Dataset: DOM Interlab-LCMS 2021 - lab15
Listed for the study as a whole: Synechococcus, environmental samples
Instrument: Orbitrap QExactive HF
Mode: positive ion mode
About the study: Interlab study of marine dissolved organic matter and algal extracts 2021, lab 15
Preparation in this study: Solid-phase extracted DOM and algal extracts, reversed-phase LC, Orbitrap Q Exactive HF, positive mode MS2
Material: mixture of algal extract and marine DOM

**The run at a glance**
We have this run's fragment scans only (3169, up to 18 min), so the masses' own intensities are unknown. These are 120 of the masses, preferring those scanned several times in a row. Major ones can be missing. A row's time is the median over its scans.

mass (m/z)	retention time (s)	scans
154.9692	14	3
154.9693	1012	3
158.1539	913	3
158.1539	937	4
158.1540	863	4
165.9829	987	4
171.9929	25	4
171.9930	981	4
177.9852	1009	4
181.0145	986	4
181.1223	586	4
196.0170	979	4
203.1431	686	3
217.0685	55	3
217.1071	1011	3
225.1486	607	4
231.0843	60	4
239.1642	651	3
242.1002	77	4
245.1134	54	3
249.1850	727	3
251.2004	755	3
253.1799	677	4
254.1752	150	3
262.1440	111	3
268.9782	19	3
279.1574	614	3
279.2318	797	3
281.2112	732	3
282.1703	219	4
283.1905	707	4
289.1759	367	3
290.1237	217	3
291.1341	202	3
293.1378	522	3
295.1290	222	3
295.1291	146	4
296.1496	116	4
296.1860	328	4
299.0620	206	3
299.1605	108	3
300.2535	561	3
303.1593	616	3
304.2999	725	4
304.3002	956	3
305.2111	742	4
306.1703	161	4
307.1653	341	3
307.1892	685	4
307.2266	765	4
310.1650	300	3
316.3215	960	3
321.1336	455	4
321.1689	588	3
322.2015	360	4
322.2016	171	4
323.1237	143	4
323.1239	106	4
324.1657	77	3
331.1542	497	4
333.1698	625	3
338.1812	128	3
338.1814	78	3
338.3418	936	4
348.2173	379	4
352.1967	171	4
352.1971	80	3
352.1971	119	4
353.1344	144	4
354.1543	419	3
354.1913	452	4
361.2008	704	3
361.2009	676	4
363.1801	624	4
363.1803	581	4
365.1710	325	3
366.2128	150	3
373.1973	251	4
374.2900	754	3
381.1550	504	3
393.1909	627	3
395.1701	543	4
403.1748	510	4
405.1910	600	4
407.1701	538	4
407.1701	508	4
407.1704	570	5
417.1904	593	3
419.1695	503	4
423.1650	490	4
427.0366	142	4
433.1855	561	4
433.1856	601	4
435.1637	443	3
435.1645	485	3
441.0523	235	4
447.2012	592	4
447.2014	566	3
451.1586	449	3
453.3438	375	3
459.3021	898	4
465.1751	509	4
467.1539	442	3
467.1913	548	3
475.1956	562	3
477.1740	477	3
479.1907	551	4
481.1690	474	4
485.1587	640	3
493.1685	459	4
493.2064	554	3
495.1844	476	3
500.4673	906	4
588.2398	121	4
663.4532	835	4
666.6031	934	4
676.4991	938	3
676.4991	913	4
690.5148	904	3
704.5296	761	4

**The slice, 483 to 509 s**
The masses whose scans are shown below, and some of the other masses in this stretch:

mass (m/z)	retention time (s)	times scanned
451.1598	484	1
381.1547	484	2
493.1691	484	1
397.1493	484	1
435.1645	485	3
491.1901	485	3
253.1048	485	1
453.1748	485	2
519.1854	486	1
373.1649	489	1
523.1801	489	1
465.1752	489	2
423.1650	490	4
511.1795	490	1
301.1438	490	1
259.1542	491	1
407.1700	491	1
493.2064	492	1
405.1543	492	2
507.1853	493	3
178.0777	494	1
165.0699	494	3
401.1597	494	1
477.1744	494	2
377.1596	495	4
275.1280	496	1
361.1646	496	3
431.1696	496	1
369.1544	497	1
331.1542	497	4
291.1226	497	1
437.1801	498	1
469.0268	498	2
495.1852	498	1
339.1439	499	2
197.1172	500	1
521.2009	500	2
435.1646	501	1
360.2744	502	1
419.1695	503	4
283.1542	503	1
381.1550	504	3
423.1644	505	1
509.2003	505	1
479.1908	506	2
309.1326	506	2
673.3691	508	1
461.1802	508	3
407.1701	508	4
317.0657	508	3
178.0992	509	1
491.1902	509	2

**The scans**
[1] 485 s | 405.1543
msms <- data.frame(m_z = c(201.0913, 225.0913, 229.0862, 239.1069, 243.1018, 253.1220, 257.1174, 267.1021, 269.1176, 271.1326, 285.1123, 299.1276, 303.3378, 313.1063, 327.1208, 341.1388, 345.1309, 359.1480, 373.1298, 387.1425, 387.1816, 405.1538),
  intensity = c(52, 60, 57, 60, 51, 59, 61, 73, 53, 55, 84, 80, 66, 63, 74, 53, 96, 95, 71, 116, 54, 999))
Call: Ion C21H25O8+, likely [M+H]+ of C21H24O8; structure open.
Peak formulas, by exact mass:
  201.0913: C13H13O2+
  225.0913: C15H13O2+
  229.0862: C14H13O3+
  239.1069: C16H15O2+
  243.1018: C15H15O3+
  253.1220: C17H17O2+
  257.1174: C16H17O3+
  267.1021: C17H15O3+
  269.1176: C17H17O3+
  271.1326: C17H19O3+
  285.1123: C17H17O4+
  299.1276: C18H19O4+
  341.1388: C20H21O5+
  373.1298: C20H21O7+
  405.1538: precursor

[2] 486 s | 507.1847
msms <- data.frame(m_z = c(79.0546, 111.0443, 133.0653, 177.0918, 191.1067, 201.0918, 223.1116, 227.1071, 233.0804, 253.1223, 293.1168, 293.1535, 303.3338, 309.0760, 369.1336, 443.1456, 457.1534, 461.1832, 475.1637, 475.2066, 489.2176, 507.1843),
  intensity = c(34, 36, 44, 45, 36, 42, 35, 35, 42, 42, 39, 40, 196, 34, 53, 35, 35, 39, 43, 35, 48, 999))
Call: Ion formula probably C23H32NaO11+. A better scan would help confirm this.
Peak formulas, by exact mass:
  79.0546: C6H7+
  111.0443: C6H7O2+
  133.0653: C9H9O+
  177.0918: C11H13O2+
  191.1067: C12H15O2+
  201.0918: C13H13O2+
  223.1116: C16H15O+
  227.1071: C15H15O2+
  233.0804: C13H13O4+
  253.1223: C17H17O2+
  293.1535: C20H21O2+
  369.1336: C21H21O6+
  507.1843: precursor

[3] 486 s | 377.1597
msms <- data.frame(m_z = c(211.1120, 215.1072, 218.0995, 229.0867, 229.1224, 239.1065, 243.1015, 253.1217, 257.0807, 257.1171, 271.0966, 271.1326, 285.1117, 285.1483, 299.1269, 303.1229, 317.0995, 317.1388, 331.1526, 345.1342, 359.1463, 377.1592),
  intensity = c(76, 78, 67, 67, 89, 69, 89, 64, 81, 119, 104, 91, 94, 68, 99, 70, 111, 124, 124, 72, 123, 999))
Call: Ion C20H25O7+, likely [M+H]+ of C20H24O7; structure open.
Peak formulas, by exact mass:
  211.1120: C15H15O+
  215.1072: C14H15O2+
  229.0867: C14H13O3+
  229.1224: C15H17O2+
  239.1065: C16H15O2+
  243.1015: C15H15O3+
  257.0807: C15H13O4+
  257.1171: C16H17O3+
  271.0966: C16H15O4+
  271.1326: C17H19O3+
  285.1483: C18H21O3+
  303.1229: C17H19O5+
  317.1388: C18H21O5+
  345.1342: C19H21O6+
  377.1592: precursor

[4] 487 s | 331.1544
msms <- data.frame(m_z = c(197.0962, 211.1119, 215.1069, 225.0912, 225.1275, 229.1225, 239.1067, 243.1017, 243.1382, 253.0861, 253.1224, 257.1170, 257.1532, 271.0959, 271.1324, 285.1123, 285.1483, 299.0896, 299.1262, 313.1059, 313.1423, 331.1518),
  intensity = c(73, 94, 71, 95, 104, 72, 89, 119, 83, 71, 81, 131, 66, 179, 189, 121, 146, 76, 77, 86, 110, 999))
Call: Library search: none. No formula scored well. Neutral losses: C2H6O to 285.1123.

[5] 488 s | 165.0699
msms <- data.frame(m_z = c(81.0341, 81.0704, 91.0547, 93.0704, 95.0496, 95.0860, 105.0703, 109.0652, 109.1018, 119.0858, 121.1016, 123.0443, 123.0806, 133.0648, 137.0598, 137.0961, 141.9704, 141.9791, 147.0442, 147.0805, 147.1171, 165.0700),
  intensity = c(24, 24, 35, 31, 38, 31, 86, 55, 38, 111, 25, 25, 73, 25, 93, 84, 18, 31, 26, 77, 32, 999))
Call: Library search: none. No formula scored well. Low-mass fragments fit 91.0547 C7H7+. Possible markers: 91.0547 (benzyl or tropylium).

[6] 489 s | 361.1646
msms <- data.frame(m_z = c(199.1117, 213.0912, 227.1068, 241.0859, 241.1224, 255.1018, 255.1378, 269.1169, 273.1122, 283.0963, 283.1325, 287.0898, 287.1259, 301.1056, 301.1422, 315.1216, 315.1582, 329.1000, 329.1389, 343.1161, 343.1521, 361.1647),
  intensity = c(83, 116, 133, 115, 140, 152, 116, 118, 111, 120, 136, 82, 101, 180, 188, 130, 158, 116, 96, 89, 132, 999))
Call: Ion C20H25O6+, likely [M+H]+ of C20H24O6; structure open.
Peak formulas, by exact mass:
  199.1117: C14H15O+
  213.0912: C14H13O2+
  227.1068: C15H15O2+
  241.0859: C15H13O3+
  241.1224: C16H17O2+
  255.1018: C16H15O3+
  255.1378: C17H19O2+
  269.1169: C17H17O3+
  273.1122: C16H17O4+
  283.0963: C17H15O4+
  329.1389: C19H21O5+
  361.1647: precursor

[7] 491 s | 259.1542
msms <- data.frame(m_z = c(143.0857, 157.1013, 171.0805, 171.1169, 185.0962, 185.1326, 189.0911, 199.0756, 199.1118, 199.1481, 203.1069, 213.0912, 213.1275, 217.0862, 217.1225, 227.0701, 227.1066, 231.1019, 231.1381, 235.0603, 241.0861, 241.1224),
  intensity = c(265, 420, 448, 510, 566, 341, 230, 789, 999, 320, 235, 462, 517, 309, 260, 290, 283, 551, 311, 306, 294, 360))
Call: Ion formula C13H23O5+; adduct and structure open. A better scan would help confirm this.

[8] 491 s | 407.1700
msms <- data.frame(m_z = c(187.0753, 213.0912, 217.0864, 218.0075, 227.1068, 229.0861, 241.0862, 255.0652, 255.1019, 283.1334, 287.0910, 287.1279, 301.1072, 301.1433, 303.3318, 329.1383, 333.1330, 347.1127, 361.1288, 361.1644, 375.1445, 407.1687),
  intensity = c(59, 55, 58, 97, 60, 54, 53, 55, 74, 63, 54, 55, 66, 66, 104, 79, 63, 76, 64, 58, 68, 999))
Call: Ion C21H27O8+, likely [M+H]+ of C21H26O8; structure open.
Ranked candidates for C21H26O8 [M+H]+:
  0.42 Ailantinol A, COC(=O)C(C)C1CC(=O)OC2CC3C(C)=CC(=O)C(O)C3(C)C3C(=O)OCC213
  0.04 COC(=O)CC1C(C)C(=O)OC2CC3C(C)=CC(=O)C(O)C3(C)C3C(=O)OCC213
  0.54 other
Peak formulas, by exact mass:
  187.0753: C12H11O2+
  213.0912: C14H13O2+
  217.0864: C13H13O3+
  227.1068: C15H15O2+
  229.0861: C14H13O3+
  241.0862: C15H13O3+
  255.1019: C16H15O3+
  283.1334: C18H19O3+
  287.1279: C17H19O4+
  301.1072: C17H17O5+
  301.1433: C18H21O4+
  329.1383: C19H21O5+
  347.1127: C18H19O7+
  361.1288: C19H21O7+
  375.1445: C20H23O7+
  407.1687: precursor

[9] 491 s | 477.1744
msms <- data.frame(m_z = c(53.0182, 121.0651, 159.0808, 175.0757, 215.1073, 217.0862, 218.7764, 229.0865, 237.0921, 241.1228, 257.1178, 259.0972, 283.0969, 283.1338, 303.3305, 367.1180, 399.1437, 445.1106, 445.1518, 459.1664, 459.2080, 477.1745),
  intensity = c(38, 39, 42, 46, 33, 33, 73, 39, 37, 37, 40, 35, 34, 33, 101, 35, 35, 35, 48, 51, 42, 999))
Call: Ion formula probably C24H29O10+. A better scan would help confirm this.
Peak formulas, by exact mass:
  121.0651: C8H9O+
  159.0808: C11H11O+
  175.0757: C11H11O2+
  215.1073: C14H15O2+
  217.0862: C13H13O3+
  229.0865: C14H13O3+
  237.0921: C16H13O2+
  241.1228: C16H17O2+
  257.1178: C16H17O3+
  259.0972: C15H15O4+
  283.0969: C17H15O4+
  283.1338: C18H19O3+
  367.1180: C21H19O6+
  399.1437: C22H23O7+
  459.1664: C24H27O9+
  477.1745: precursor

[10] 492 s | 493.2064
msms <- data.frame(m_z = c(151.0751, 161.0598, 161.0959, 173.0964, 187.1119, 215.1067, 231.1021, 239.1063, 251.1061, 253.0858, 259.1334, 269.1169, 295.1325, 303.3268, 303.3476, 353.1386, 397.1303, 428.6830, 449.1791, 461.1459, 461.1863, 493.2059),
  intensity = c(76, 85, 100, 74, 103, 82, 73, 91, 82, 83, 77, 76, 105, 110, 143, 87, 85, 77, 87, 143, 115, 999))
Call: Ion formula probably C25H33O10+.
Peak formulas, by exact mass:
  151.0751: C9H11O2+
  161.0598: C10H9O2+
  161.0959: C11H13O+
  173.0964: C12H13O+
  187.1119: C13H15O+
  215.1067: C14H15O2+
  231.1021: C14H15O3+
  239.1063: C16H15O2+
  253.0858: C16H13O3+
  259.1334: C16H19O3+
  269.1169: C17H17O3+
  397.1303: C22H21O7+
  493.2059: precursor

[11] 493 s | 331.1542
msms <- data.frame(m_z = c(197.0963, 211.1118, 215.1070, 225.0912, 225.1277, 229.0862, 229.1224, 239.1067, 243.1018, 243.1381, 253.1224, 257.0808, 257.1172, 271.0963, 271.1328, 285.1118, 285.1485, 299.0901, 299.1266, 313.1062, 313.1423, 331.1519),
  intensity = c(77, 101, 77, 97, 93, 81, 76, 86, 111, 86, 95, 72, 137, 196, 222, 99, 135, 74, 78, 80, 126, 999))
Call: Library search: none. No formula scored well. Neutral losses: CH2O2 to 285.1485, C2H4O2 to 271.1328.

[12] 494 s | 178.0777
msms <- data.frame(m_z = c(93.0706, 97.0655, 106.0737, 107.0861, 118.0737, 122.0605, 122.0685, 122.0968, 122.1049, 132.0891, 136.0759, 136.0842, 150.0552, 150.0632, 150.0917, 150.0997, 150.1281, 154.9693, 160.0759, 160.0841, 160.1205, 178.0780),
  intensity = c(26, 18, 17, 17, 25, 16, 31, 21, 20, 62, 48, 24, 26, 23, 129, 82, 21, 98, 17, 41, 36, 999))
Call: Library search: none. No formula scored well.

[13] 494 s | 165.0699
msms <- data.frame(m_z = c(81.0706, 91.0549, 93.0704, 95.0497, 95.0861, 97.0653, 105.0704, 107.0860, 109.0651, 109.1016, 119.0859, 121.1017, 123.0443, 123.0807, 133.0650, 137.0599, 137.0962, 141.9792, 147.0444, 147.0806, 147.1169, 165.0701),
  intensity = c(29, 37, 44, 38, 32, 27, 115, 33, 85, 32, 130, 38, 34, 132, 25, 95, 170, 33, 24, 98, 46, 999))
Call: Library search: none. No formula scored well. Low-mass fragments fit 91.0549 C7H7+. Possible markers: 91.0549 (benzyl or tropylium).

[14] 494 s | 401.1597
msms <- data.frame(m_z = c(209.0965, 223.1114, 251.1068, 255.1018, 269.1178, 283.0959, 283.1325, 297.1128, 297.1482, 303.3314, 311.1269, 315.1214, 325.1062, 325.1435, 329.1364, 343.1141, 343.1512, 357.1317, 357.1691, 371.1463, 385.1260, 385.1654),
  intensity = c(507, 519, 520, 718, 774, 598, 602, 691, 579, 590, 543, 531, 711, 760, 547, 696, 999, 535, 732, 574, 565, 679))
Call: Ion formula probably C22H25O7+. This ion alone may not settle the call.
Peak formulas, by exact mass:
  209.0965: C15H13O+
  223.1114: C16H15O+
  251.1068: C17H15O2+
  255.1018: C16H15O3+
  269.1178: C17H17O3+
  297.1128: C18H17O4+
  325.1435: C20H21O4+

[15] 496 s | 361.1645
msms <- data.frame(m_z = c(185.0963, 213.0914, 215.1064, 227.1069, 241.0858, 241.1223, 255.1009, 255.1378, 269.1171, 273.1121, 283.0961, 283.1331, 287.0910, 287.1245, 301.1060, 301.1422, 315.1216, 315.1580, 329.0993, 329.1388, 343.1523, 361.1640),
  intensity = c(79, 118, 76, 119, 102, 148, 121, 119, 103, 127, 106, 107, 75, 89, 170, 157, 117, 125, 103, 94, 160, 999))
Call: Ion C20H25O6+, likely [M+H]+ of C20H24O6; structure open.
Peak formulas, by exact mass:
  185.0963: C13H13O+
  213.0914: C14H13O2+
  215.1064: C14H15O2+
  227.1069: C15H15O2+
  241.0858: C15H13O3+
  241.1223: C16H17O2+
  255.1378: C17H19O2+
  269.1171: C17H17O3+
  273.1121: C16H17O4+
  283.1331: C18H19O3+
  329.1388: C19H21O5+
  361.1640: precursor

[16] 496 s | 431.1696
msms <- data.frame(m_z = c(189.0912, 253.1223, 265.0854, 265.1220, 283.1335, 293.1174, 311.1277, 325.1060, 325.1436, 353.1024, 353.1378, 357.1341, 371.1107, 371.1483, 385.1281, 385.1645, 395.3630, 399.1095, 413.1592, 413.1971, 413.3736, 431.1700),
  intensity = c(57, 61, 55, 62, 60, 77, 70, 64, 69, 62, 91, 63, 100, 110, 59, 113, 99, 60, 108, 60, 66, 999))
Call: Ion C23H27O8+, likely [M+H]+ of C23H26O8; structure open.
Ranked candidates for C23H26O8 [M+H]+:
  0.15 Acetoxypukalide, C=C(C)C1Cc2oc(cc2C(=O)OC)C2OC2(C)CC2C=C(C(=O)O2)C(OC(C)=O)C1
  0.07 COC(=O)C1C=C(OC(C)=O)C(=O)C2C1(C)CCC1C(=O)OC(c3ccoc3)CC12C
  0.07 Lophotoxin, C=C(C)C1Cc2oc(cc2C=O)C2OC2(C)CC2(C)OC(=O)C3(OC23)C(OC(C)=O)C1
  0.05 C=C1C(OC)OC2C1CC(OC(C)=O)C1=CC(CC(C)=CC3=CC2(C)C(=O)O3)OC1=O
  0.66 other
Peak formulas, by exact mass:
  189.0912: C12H13O2+
  253.1223: C17H17O2+
  265.1220: C18H17O2+
  283.1335: C18H19O3+
  293.1174: C19H17O3+
  311.1277: C19H19O4+
  325.1436: C20H21O4+
  353.1024: C20H17O6+
  357.1341: C20H21O6+
  385.1281: C21H21O7+
  385.1645: C22H25O6+
  431.1700: precursor

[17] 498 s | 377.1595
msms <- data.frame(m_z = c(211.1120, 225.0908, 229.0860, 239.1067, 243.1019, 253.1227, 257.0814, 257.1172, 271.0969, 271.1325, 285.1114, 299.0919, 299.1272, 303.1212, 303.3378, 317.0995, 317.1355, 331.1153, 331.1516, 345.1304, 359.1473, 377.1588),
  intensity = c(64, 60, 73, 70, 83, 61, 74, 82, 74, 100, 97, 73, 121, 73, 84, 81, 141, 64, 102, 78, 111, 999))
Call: Ion C20H25O7+, likely [M+H]+ of C20H24O7; structure open.
Peak formulas, by exact mass:
  211.1120: C15H15O+
  225.0908: C15H13O2+
  229.0860: C14H13O3+
  239.1067: C16H15O2+
  243.1019: C15H15O3+
  253.1227: C17H17O2+
  257.0814: C15H13O4+
  257.1172: C16H17O3+
  271.0969: C16H15O4+
  299.0919: C17H15O5+
  377.1588: precursor

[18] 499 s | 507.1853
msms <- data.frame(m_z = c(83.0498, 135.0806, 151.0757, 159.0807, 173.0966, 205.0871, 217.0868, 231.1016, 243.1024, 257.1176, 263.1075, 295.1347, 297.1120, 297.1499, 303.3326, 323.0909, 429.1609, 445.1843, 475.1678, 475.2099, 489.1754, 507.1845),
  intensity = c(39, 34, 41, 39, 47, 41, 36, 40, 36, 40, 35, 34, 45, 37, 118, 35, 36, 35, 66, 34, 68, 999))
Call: Ion formula probably C25H31O11+. A better scan would help confirm this.
Peak formulas, by exact mass:
  83.0498: C5H7O+
  135.0806: C9H11O+
  151.0757: C9H11O2+
  159.0807: C11H11O+
  173.0966: C12H13O+
  205.0871: C12H13O3+
  217.0868: C13H13O3+
  231.1016: C14H15O3+
  243.1024: C15H15O3+
  257.1176: C16H17O3+
  263.1075: C18H15O2+
  297.1120: C18H17O4+
  297.1499: C19H21O3+
  489.1754: C25H29O10+
  507.1845: precursor

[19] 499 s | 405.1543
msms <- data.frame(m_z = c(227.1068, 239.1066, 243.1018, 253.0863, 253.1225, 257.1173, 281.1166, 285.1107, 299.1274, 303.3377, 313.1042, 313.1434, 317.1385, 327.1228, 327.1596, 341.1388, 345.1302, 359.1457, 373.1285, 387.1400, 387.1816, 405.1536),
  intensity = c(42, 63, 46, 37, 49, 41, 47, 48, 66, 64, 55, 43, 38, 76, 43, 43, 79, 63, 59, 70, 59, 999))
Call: Ion C21H25O8+, likely [M+H]+ of C21H24O8; structure open.
Peak formulas, by exact mass:
  227.1068: C15H15O2+
  239.1066: C16H15O2+
  243.1018: C15H15O3+
  253.0863: C16H13O3+
  253.1225: C17H17O2+
  257.1173: C16H17O3+
  313.1434: C19H21O4+
  317.1385: C18H21O5+
  327.1228: C19H19O5+
  327.1596: C20H23O4+
  341.1388: C20H21O5+
  373.1285: C20H21O7+
  405.1536: precursor

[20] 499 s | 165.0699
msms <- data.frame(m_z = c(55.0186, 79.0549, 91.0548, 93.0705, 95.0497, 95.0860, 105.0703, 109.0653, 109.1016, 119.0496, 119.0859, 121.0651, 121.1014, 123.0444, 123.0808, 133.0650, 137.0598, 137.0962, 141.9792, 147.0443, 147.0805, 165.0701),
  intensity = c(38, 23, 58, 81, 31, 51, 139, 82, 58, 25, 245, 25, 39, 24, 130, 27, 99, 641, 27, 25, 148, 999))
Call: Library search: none. No formula scored well. Low-mass fragments fit 91.0548 C7H7+.

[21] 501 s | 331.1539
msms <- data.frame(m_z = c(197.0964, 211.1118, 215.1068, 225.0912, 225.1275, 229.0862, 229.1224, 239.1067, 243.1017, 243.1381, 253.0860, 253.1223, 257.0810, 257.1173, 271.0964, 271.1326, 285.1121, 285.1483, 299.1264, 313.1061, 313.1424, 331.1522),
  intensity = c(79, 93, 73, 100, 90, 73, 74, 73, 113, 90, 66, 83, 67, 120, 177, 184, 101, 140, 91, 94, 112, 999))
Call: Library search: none. No formula scored well. Neutral losses: CH2O2 to 285.1483, C2H6O to 285.1121, C2H4O2 to 271.1326.

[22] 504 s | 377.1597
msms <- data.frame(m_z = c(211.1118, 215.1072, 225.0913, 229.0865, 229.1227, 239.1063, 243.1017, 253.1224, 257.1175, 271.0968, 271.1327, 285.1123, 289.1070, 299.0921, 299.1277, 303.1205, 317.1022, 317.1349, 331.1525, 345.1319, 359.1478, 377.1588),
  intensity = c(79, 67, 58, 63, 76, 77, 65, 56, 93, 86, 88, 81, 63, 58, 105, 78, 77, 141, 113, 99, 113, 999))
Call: Ion C20H25O7+, likely [M+H]+ of C20H24O7; structure open.
Peak formulas, by exact mass:
  211.1118: C15H15O+
  215.1072: C14H15O2+
  225.0913: C15H13O2+
  229.0865: C14H13O3+
  229.1227: C15H17O2+
  239.1063: C16H15O2+
  243.1017: C15H15O3+
  253.1224: C17H17O2+
  257.1175: C16H17O3+
  271.0968: C16H15O4+
  271.1327: C17H19O3+
  285.1123: C17H17O4+
  289.1070: C16H17O5+
  299.0921: C17H15O5+
  299.1277: C18H19O4+
  317.1022: C17H17O6+
  377.1588: precursor

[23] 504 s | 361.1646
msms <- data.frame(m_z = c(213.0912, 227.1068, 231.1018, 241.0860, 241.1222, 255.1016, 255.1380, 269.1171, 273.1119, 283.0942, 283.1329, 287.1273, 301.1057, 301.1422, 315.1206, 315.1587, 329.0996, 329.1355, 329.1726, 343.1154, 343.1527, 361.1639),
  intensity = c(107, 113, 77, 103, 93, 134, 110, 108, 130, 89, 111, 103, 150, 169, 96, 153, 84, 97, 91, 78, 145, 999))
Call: Ion formula C20H25O6+; adduct and structure open.
Ranked candidates for C20H24O6 [M+H]+:
  0.13 COC(=O)C12C(=O)CCCC1CC(=O)C1=C2CCC2(C)C(=O)CCC12O
  0.87 other
Peak formulas, by exact mass:
  213.0912: C14H13O2+
  227.1068: C15H15O2+
  231.1018: C14H15O3+
  241.0860: C15H13O3+
  241.1222: C16H17O2+
  255.1016: C16H15O3+
  255.1380: C17H19O2+
  269.1171: C17H17O3+
  273.1119: C16H17O4+
  283.1329: C18H19O3+
  361.1639: precursor

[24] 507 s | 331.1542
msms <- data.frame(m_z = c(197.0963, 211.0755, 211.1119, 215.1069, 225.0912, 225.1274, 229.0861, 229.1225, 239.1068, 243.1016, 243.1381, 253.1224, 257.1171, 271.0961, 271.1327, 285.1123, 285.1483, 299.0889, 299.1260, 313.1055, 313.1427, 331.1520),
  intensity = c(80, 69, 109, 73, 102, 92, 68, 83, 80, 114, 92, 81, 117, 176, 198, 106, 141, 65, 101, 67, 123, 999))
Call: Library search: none. No formula scored well. Neutral losses: CH2O2 to 285.1483, C2H6O to 285.1123, C2H4O2 to 271.1327.

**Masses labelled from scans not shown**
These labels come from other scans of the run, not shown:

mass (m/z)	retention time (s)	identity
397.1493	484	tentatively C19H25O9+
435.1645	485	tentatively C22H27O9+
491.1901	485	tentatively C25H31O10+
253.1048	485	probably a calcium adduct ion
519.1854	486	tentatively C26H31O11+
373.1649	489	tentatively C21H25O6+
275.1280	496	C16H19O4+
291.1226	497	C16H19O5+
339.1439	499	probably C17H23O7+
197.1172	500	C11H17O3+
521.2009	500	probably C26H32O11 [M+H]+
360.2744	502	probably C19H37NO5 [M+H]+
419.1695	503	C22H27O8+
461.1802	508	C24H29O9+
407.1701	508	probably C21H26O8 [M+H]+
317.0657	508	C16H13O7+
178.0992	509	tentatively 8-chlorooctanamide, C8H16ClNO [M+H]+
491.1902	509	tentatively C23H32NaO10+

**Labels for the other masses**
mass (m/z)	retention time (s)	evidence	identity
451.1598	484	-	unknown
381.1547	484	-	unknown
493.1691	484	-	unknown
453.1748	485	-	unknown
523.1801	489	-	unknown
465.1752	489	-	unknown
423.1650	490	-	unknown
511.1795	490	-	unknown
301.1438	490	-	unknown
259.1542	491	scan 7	probably C13H23O5+
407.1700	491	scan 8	probably C21H26O8 [M+H]+
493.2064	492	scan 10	tentatively C25H33O10+
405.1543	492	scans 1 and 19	probably C21H24O8 [M+H]+
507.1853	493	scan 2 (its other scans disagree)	tentatively C23H32NaO11+
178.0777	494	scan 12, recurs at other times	unknown (perhaps background, or a peak's tail)
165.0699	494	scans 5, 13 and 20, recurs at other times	unknown (perhaps background, or a peak's tail)
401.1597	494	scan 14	tentatively C22H25O7+
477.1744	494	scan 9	tentatively C24H29O10+
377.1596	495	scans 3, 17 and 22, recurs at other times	probably C20H24O7 [M+H]+ (perhaps background, or a peak's tail)
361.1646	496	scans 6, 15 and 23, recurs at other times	probably C20H24O6 [M+H]+ (perhaps background, or a peak's tail)
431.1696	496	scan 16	probably C23H26O8 [M+H]+
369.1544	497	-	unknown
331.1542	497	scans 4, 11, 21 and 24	unknown
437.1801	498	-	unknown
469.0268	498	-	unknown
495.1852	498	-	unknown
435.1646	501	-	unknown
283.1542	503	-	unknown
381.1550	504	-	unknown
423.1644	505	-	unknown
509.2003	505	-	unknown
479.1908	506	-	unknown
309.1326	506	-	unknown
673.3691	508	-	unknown